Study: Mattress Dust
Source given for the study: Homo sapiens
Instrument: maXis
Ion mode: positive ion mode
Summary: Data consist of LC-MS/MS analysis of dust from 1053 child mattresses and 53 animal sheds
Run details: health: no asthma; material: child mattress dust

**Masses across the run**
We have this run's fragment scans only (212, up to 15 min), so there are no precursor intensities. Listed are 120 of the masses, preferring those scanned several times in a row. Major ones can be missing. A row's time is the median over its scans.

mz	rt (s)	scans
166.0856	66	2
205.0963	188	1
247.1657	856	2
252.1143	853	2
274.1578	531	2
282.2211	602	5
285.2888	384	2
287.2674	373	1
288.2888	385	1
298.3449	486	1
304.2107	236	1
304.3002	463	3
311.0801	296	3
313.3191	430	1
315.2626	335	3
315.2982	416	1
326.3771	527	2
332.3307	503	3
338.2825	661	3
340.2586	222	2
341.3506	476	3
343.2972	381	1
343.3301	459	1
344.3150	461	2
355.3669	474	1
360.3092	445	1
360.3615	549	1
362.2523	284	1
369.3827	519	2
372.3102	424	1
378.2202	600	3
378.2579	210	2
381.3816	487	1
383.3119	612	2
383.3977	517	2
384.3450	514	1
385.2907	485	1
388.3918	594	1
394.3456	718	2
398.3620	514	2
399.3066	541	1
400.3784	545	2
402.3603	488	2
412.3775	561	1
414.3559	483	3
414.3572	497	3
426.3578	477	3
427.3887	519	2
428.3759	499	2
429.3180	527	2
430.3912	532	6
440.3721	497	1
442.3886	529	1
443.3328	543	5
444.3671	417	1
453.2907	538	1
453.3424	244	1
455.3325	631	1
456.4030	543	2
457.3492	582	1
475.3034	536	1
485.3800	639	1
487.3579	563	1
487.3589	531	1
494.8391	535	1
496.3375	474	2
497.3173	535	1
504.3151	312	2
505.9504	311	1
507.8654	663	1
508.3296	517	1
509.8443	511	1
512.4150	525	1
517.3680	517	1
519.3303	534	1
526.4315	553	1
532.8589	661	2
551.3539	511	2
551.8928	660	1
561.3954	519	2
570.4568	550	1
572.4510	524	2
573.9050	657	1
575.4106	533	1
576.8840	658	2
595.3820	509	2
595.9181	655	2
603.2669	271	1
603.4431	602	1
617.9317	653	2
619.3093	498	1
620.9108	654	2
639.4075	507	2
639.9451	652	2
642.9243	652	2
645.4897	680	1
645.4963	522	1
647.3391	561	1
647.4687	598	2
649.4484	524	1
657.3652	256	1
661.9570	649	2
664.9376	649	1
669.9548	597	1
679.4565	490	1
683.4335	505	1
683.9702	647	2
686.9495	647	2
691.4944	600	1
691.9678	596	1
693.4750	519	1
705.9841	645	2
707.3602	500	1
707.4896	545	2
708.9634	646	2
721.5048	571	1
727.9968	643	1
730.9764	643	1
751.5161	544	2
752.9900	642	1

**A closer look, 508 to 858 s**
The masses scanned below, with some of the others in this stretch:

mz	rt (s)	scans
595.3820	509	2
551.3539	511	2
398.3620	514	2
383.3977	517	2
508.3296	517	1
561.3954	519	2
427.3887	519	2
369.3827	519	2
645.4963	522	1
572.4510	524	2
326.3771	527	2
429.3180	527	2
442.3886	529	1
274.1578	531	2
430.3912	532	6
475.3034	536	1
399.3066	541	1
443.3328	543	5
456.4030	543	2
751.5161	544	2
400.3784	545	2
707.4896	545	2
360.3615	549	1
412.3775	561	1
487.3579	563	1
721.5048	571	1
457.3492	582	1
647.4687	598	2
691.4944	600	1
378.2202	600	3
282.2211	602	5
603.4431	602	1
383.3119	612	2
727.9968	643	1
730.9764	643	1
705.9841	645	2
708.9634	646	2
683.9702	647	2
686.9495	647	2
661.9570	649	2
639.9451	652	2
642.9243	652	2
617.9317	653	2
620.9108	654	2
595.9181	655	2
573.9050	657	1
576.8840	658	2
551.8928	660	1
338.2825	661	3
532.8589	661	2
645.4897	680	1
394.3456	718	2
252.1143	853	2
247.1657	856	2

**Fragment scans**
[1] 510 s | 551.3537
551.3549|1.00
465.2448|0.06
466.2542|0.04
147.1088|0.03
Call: Best ion formula, uncertain: C31H51O8+. A better scan would help confirm this.
Peak formulas, by exact mass: 551.3549 C31H51O8+ precursor; 465.2448 C25H37O8+ (loss of C6H14)

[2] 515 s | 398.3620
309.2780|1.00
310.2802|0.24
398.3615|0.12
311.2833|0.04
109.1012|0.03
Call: Tentatively CCCCCCCCC=CCCCCCCCC(=O)OCC[N+](C)(C)CCO or a related isomer (C24H48NO3, [M]+). Class: Fatty Acyls.
Peak formulas, by exact mass: 398.3615 C24H48NO3+ precursor; 309.2780 C20H37O2+ (loss of C4H11NO)

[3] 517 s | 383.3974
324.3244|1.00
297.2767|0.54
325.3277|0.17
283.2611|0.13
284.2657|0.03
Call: Tentatively trimethyl-[3-(octadecanoylamino)propyl]azanium, CCCCCCCCCCCCCCCCCC(=O)NCCC[N+](C)(C)C or a related isomer (C24H51N2O, [M]+). Class: Fatty Acyls.
Ranked candidates for C24H51N2O [M]+: trimethyl-[3-(octadecanoylamino)propyl]azanium, CCCCCCCCCCCCCCCCCC(=O)NCCC[N+](C)(C)C 0.42; trimethyl-[2-[methyl(octadecanoyl)amino]ethyl]azanium, CCCCCCCCCCCCCCCCCC(=O)N(C)CC[N+](C)(C)C 0.04; none of these 0.54
Peak formulas, by exact mass: 324.3244 C21H42NO+ (loss of C3H9N)

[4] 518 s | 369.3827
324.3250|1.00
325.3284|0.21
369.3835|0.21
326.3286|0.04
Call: Likely Stearamidopropyl dimethylamine, CCCCCCCCCCCCCCCCCC(=O)NCCCN(C)C or a close isomer (C23H48N2O, [M+H]+).
Peak formulas, by exact mass: 369.3835 C23H49N2O+ precursor; 324.3250 C21H42NO+ (loss of C2H7N)

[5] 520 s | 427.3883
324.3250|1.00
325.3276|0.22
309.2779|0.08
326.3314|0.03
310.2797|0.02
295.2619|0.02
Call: Tentatively carboxymethyl-dimethyl-[3-(octadecanoylamino)propyl]azanium, CCCCCCCCCCCCCCCCCC(=O)NCCC[N+](C)(C)CC(=O)[O-] or a related isomer (C25H50N2O3, [M+H]+).
Peak formulas, by exact mass: 324.3250 C21H42NO+; 309.2779 C20H37O2+

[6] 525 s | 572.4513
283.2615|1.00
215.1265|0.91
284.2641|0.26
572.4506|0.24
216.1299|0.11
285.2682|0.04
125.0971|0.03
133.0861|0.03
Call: Best ion formula, uncertain: C32H62NO7+.
Ranked candidates for C32H62NO7 [M]+: CCCCCCCCCCCCCCCC(=O)OCC[N+](C)(CCO)CCOC(=O)CCCCCCCC(=O)O (in silico) 0.14; none of these 0.86
Peak formulas, by exact mass: 572.4506 C32H62NO7+ precursor; 283.2615 C18H35O2+; 215.1265 C11H19O4+

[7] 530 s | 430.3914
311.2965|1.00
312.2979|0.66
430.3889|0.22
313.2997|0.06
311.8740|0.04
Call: Tentatively bis(2-hydroxyethyl)-methyl-(2-octadecanoyloxyethyl)azanium, CCCCCCCCCCCCCCCCCC(=O)OCC[N+](C)(CCO)CCO or a related isomer (C25H52NO4, [M]+).
Peak formulas, by exact mass: 430.3889 C25H52NO4+ precursor; 311.2965 C20H39O2+

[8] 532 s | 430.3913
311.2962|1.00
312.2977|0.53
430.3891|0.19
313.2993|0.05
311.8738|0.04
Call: Tentatively bis(2-hydroxyethyl)-methyl-(2-octadecanoyloxyethyl)azanium, CCCCCCCCCCCCCCCCCC(=O)OCC[N+](C)(CCO)CCO or a related isomer (C25H52NO4, [M]+).
Peak formulas, by exact mass: 430.3891 C25H52NO4+ precursor; 311.2962 C20H39O2+

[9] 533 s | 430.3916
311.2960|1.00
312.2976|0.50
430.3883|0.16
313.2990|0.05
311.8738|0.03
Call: Tentatively bis(2-hydroxyethyl)-methyl-(2-octadecanoyloxyethyl)azanium, CCCCCCCCCCCCCCCCCC(=O)OCC[N+](C)(CCO)CCO or a related isomer (C25H52NO4, [M]+).
Peak formulas, by exact mass: 430.3883 C25H52NO4+ precursor; 311.2960 C20H39O2+

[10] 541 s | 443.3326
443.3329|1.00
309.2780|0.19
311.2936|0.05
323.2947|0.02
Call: C23H48NaO6+; most likely C23H48O6 as [M+Na]+. No structure assigned. Class: Organooxygen compounds. This ion alone may not settle the call.
Peak formulas, by exact mass: 443.3329 C23H48NaO6+ precursor; 311.2936 C20H39O2+

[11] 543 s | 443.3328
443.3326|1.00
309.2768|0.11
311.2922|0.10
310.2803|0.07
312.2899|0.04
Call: C23H48NaO6+; most likely C23H48O6 as [M+Na]+. No structure assigned. Class: Organooxygen compounds. This ion alone may not settle the call.
Peak formulas, by exact mass: 443.3326 C23H48NaO6+ precursor; 311.2922 C20H39O2+

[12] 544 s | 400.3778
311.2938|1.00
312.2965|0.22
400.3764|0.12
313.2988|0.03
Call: Tentatively 2-hydroxyethyl-dimethyl-(2-octadecanoyloxyethyl)azanium, CCCCCCCCCCCCCCCCCC(=O)OCC[N+](C)(C)CCO or a related isomer (C24H50NO3, [M]+).
Peak formulas, by exact mass: 400.3764 C24H50NO3+ precursor; 311.2938 C20H39O2+ (loss of C4H11NO)

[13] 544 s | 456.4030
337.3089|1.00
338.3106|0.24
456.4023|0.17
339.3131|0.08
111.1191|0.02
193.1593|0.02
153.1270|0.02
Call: Formula candidates: C27H54NO4+, score 0.29. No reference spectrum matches.

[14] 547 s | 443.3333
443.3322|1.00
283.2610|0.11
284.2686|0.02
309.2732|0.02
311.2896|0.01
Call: C23H48NaO6+; most likely C23H48O6 as [M+Na]+. No structure assigned. Class: Organooxygen compounds. This ion alone may not settle the call.
Peak formulas, by exact mass: 443.3322 C23H48NaO6+ precursor; 309.2732 C18H38NaO2+; 283.2610 C18H35O2+

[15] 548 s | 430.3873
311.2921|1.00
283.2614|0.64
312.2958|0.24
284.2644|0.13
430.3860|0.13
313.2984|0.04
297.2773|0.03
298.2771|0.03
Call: Tentatively bis(2-hydroxyethyl)-methyl-(2-octadecanoyloxyethyl)azanium, CCCCCCCCCCCCCCCCCC(=O)OCC[N+](C)(CCO)CCO or a related isomer (C25H52NO4, [M]+).
Peak formulas, by exact mass: 430.3860 C25H52NO4+ precursor; 311.2921 C20H39O2+; 283.2614 C18H35O2+

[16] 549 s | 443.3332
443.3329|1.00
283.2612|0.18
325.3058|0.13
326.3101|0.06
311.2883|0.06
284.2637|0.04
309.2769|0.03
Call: Ion formula C23H48NaO6+; adduct and structure open. This ion alone may not settle the call.

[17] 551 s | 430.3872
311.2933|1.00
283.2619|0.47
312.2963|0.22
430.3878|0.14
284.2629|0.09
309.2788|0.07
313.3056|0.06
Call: Tentatively bis(2-hydroxyethyl)-methyl-(2-octadecanoyloxyethyl)azanium, CCCCCCCCCCCCCCCCCC(=O)OCC[N+](C)(CCO)CCO or a related isomer (C25H52NO4, [M]+).
Peak formulas, by exact mass: 430.3878 C25H52NO4+ precursor; 311.2933 C20H39O2+; 283.2619 C18H35O2+

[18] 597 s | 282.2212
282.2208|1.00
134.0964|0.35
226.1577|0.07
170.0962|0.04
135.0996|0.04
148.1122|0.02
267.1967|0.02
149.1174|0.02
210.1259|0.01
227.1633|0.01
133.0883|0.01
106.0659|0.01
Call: Tentatively N-phenyl-4-(2,4,4-trimethylpentan-2-yl)aniline, CC(C)(C)CC(C)(C)c1ccc(Nc2ccccc2)cc1 (C20H27N, [M+H]+). Class: Benzene and substituted derivatives.
Ranked candidates for C20H27N [M+H]+: N-phenyl-4-(2,4,4-trimethylpentan-2-yl)aniline, CC(C)(C)CC(C)(C)c1ccc(Nc2ccccc2)cc1 0.54; DBDPA, CC(C)(C)c1ccc(Nc2ccc(C(C)(C)C)cc2)cc1 0.10; 4-(2-methylheptan-2-yl)-N-phenylaniline, CCCCCC(C)(C)c1ccc(Nc2ccccc2)cc1 0.06; none of these 0.30
Peak formulas, by exact mass: 282.2208 C20H28N+ precursor; 226.1577 C16H20N+ (loss of C4H8); 170.0962 C12H12N+; 148.1122 C10H14N+; 134.0964 C9H12N+

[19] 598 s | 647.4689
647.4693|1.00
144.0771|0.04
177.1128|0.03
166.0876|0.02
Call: C33H68NaO10+; most likely C33H68O10 as [M+Na]+. No structure assigned. A better scan would help confirm this.
Ranked candidates for C33H68O10 [M+Na]+: CCCCCCCCCCCCCCCOCCOCCOCCOCCOCCOCCOCCOCCOCCO 0.17; CCCCCCCCCCCCOCC(C)OCC(C)OCC(C)OCCOCCOCCOCCOCCOCCO 0.07; CCCCCCCCCCCCCOCCOCCOCCOCCOCCOCCOCCOCCOCCOCC 0.06; none of these 0.70
Peak formulas, by exact mass: 647.4693 C33H68NaO10+ precursor; 177.1128 C8H17O4+

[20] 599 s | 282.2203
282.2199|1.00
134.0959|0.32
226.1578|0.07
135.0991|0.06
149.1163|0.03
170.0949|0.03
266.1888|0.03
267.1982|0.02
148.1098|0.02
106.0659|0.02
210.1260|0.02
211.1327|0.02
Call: Tentatively N-phenyl-4-(2,4,4-trimethylpentan-2-yl)aniline, CC(C)(C)CC(C)(C)c1ccc(Nc2ccccc2)cc1 (C20H27N, [M+H]+).
Ranked candidates for C20H27N [M+H]+: N-phenyl-4-(2,4,4-trimethylpentan-2-yl)aniline, CC(C)(C)CC(C)(C)c1ccc(Nc2ccccc2)cc1 0.55; DBDPA, CC(C)(C)c1ccc(Nc2ccc(C(C)(C)C)cc2)cc1 0.10; 4-(2-methylheptan-2-yl)-N-phenylaniline, CCCCCC(C)(C)c1ccc(Nc2ccccc2)cc1 0.06; none of these 0.29
Peak formulas, by exact mass: 282.2199 C20H28N+ precursor; 266.1888 C19H24N+ (loss of CH4); 226.1578 C16H20N+ (loss of C4H8); 210.1260 C15H16N+ (loss of C5H12); 170.0949 C12H12N+; 134.0959 C9H12N+; 106.0659 C7H8N+

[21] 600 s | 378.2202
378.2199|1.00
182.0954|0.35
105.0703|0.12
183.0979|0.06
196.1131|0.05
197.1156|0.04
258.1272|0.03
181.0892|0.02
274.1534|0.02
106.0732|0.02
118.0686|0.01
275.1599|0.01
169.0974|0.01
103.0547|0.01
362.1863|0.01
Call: Tentatively 4-(1-phenylethyl)-N-[4-(1-phenylethyl)phenyl]aniline, CC(c1ccccc1)c1ccc(Nc2ccc(C(C)c3ccccc3)cc2)cc1 (C28H27N, [M+H]+).
Ranked candidates for C28H27N [M+H]+: 4-(1-phenylethyl)-N-[4-(1-phenylethyl)phenyl]aniline, CC(c1ccccc1)c1ccc(Nc2ccc(C(C)c3ccccc3)cc2)cc1 0.66; none of these 0.34
Peak formulas, by exact mass: 378.2199 C28H28N+ precursor; 258.1272 C19H16N+; 196.1131 C14H14N+; 182.0954 C13H12N+; 105.0703 C8H9+

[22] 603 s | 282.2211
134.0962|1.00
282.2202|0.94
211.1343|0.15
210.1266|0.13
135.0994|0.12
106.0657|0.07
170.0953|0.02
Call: Tentatively N-phenyl-4-(2,4,4-trimethylpentan-2-yl)aniline, CC(C)(C)CC(C)(C)c1ccc(Nc2ccccc2)cc1 (C20H27N, [M+H]+). Class: Benzene and substituted derivatives.
Ranked candidates for C20H27N [M+H]+: N-phenyl-4-(2,4,4-trimethylpentan-2-yl)aniline, CC(C)(C)CC(C)(C)c1ccc(Nc2ccccc2)cc1 0.58; DBDPA, CC(C)(C)c1ccc(Nc2ccc(C(C)(C)C)cc2)cc1 0.10; 4-(2-methylheptan-2-yl)-N-phenylaniline, CCCCCC(C)(C)c1ccc(Nc2ccccc2)cc1 0.06; none of these 0.26
Peak formulas, by exact mass: 282.2202 C20H28N+ precursor; 210.1266 C15H16N+ (loss of C5H12); 134.0962 C9H12N+; 106.0657 C7H8N+

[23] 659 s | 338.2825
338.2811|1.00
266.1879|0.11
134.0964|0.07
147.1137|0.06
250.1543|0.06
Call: [M+H]+ of C24H35N, probably CC(C)(C)CC(C)(C)c1ccc(Nc2ccc(C(C)(C)C)cc2)cc1. Class: Benzene and substituted derivatives. A better scan would help confirm this.
Ranked candidates for C24H35N [M+H]+: CC(C)(C)CC(C)(C)c1ccc(Nc2ccc(C(C)(C)C)cc2)cc1 0.70; none of these 0.30
Peak formulas, by exact mass: 338.2811 C24H36N+ precursor; 266.1879 C19H24N+ from *C(C)(C)c1ccc(Nc2ccc(C(C)(C)C)cc2)cc1; 134.0964 C9H12N+

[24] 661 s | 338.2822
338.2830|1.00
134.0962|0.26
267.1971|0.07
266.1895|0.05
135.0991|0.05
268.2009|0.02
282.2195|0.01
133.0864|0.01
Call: [M+H]+ of C24H35N, probably CC(C)(C)CC(C)(C)c1ccc(Nc2ccc(C(C)(C)C)cc2)cc1.
Ranked candidates for C24H35N [M+H]+: CC(C)(C)CC(C)(C)c1ccc(Nc2ccc(C(C)(C)C)cc2)cc1 0.75; none of these 0.25
Peak formulas, by exact mass: 338.2830 C24H36N+ precursor; 282.2195 C20H28N+ (loss of C4H8); 266.1895 C19H24N+ from *C(C)(C)c1ccc(Nc2ccc(C(C)(C)C)cc2)cc1; 134.0962 C9H12N+

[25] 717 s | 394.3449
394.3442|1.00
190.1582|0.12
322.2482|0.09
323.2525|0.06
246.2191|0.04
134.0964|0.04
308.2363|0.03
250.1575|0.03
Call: C28H44N+; most likely C28H43N as [M+H]+. No structure assigned.
Ranked candidates for C28H43N [M+H]+: DODPA, CC(C)(C)CC(C)(C)c1ccc(Nc2ccc(C(C)(C)CC(C)(C)C)cc2)cc1 0.40; none of these 0.60
Peak formulas, by exact mass: 394.3442 C28H44N+ precursor; 308.2363 C22H30N+ (loss of C6H14); 246.2191 C17H28N+; 190.1582 C13H20N+; 134.0964 C9H12N+

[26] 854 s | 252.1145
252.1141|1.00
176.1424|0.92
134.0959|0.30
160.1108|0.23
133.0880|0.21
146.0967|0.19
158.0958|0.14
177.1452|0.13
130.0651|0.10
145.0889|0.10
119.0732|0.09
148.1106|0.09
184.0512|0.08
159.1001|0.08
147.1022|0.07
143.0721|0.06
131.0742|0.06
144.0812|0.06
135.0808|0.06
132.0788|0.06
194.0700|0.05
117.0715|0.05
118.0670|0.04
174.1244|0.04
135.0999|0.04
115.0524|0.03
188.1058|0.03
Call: Fragments with one fitting formula: 144.0812 C10H10N+. Formula candidates: C14H19ClNO+, score 0.44. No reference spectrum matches.

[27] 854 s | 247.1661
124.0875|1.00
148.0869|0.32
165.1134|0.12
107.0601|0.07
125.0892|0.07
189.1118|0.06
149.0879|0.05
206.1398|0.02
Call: Best ion formula, uncertain: C12H19N6+.
Peak formulas, by exact mass: 189.1118 C10H13N4+ (loss of C2H6N2); 165.1134 C8H13N4+ (loss of C4H6N2); 148.0869 C8H10N3+ (loss of C4H9N3); 124.0875 C6H10N3+; 107.0601 C6H7N2+

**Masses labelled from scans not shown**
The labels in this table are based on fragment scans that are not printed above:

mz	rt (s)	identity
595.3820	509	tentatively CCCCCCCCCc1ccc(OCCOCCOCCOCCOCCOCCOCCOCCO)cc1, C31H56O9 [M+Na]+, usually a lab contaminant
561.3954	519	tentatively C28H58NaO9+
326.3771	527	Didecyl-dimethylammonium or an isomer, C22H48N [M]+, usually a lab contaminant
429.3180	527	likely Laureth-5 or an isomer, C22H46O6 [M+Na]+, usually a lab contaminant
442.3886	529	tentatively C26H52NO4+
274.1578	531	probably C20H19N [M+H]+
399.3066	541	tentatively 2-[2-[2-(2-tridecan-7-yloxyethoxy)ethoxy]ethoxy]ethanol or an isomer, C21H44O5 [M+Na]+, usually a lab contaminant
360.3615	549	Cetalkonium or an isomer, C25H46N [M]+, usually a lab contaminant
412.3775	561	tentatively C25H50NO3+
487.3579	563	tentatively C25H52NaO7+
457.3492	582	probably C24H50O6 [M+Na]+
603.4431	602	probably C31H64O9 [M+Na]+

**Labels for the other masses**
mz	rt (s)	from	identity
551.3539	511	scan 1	tentatively C31H51O8+
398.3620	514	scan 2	tentatively CCCCCCCCC=CCCCCCCCC(=O)OCC[N+](C)(C)CCO or an isomer, C24H48NO3 [M]+, usually a lab contaminant
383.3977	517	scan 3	tentatively trimethyl-[3-(octadecanoylamino)propyl]azanium or an isomer, C24H51N2O [M]+
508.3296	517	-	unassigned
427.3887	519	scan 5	tentatively carboxymethyl-dimethyl-[3-(octadecanoylamino)propyl]azanium or an isomer, C25H50N2O3 [M+H]+, usually a lab contaminant
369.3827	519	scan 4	likely Stearamidopropyl dimethylamine or an isomer, C23H48N2O [M+H]+, usually a lab contaminant
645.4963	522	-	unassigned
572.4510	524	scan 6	tentatively C32H62NO7+
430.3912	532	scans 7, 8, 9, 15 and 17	tentatively bis(2-hydroxyethyl)-methyl-(2-octadecanoyloxyethyl)azanium or an isomer, C25H52NO4 [M]+, usually a lab contaminant
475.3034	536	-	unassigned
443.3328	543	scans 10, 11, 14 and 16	probably C23H48O6 [M+Na]+
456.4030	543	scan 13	unassigned
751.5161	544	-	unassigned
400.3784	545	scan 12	tentatively 2-hydroxyethyl-dimethyl-(2-octadecanoyloxyethyl)azanium or an isomer, C24H50NO3 [M]+, usually a lab contaminant
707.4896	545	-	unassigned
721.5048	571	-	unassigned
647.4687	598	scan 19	probably C33H68O10 [M+Na]+
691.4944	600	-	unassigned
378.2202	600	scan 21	tentatively 4-(1-phenylethyl)-N-[4-(1-phenylethyl)phenyl]aniline, C28H27N [M+H]+, usually a lab contaminant
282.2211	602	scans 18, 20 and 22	tentatively N-phenyl-4-(2,4,4-trimethylpentan-2-yl)aniline, C20H27N [M+H]+, usually a lab contaminant
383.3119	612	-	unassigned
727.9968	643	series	likely an ethoxylated polymer, in a series with steps of C2H4O
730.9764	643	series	likely an ethoxylated polymer, in a series with steps of C2H4O
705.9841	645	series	likely an ethoxylated polymer, in a series with steps of C2H4O
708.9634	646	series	likely an ethoxylated polymer, in a series with steps of C2H4O
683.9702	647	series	likely an ethoxylated polymer, in a series with steps of C2H4O
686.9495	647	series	likely an ethoxylated polymer, in a series with steps of C2H4O
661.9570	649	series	likely an ethoxylated polymer, in a series with steps of C2H4O
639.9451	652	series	likely an ethoxylated polymer, in a series with steps of C2H4O
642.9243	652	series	likely an ethoxylated polymer, in a series with steps of C2H4O
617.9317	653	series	likely an ethoxylated polymer, in a series with steps of C2H4O
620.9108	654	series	likely an ethoxylated polymer, in a series with steps of C2H4O
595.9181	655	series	likely an ethoxylated polymer, in a series with steps of C2H4O
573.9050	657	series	likely an ethoxylated polymer, in a series with steps of C2H4O
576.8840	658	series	likely an ethoxylated polymer, in a series with steps of C2H4O
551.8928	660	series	likely an ethoxylated polymer, in a series with steps of C2H4O
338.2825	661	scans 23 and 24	likely CC(C)(C)CC(C)(C)c1ccc(Nc2ccc(C(C)(C)C)cc2)cc1, C24H35N [M+H]+, usually a lab contaminant
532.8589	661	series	likely an ethoxylated polymer, in a series with steps of C2H4O
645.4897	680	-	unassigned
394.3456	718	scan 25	probably C28H43N [M+H]+
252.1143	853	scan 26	unassigned
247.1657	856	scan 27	tentatively C12H19N6+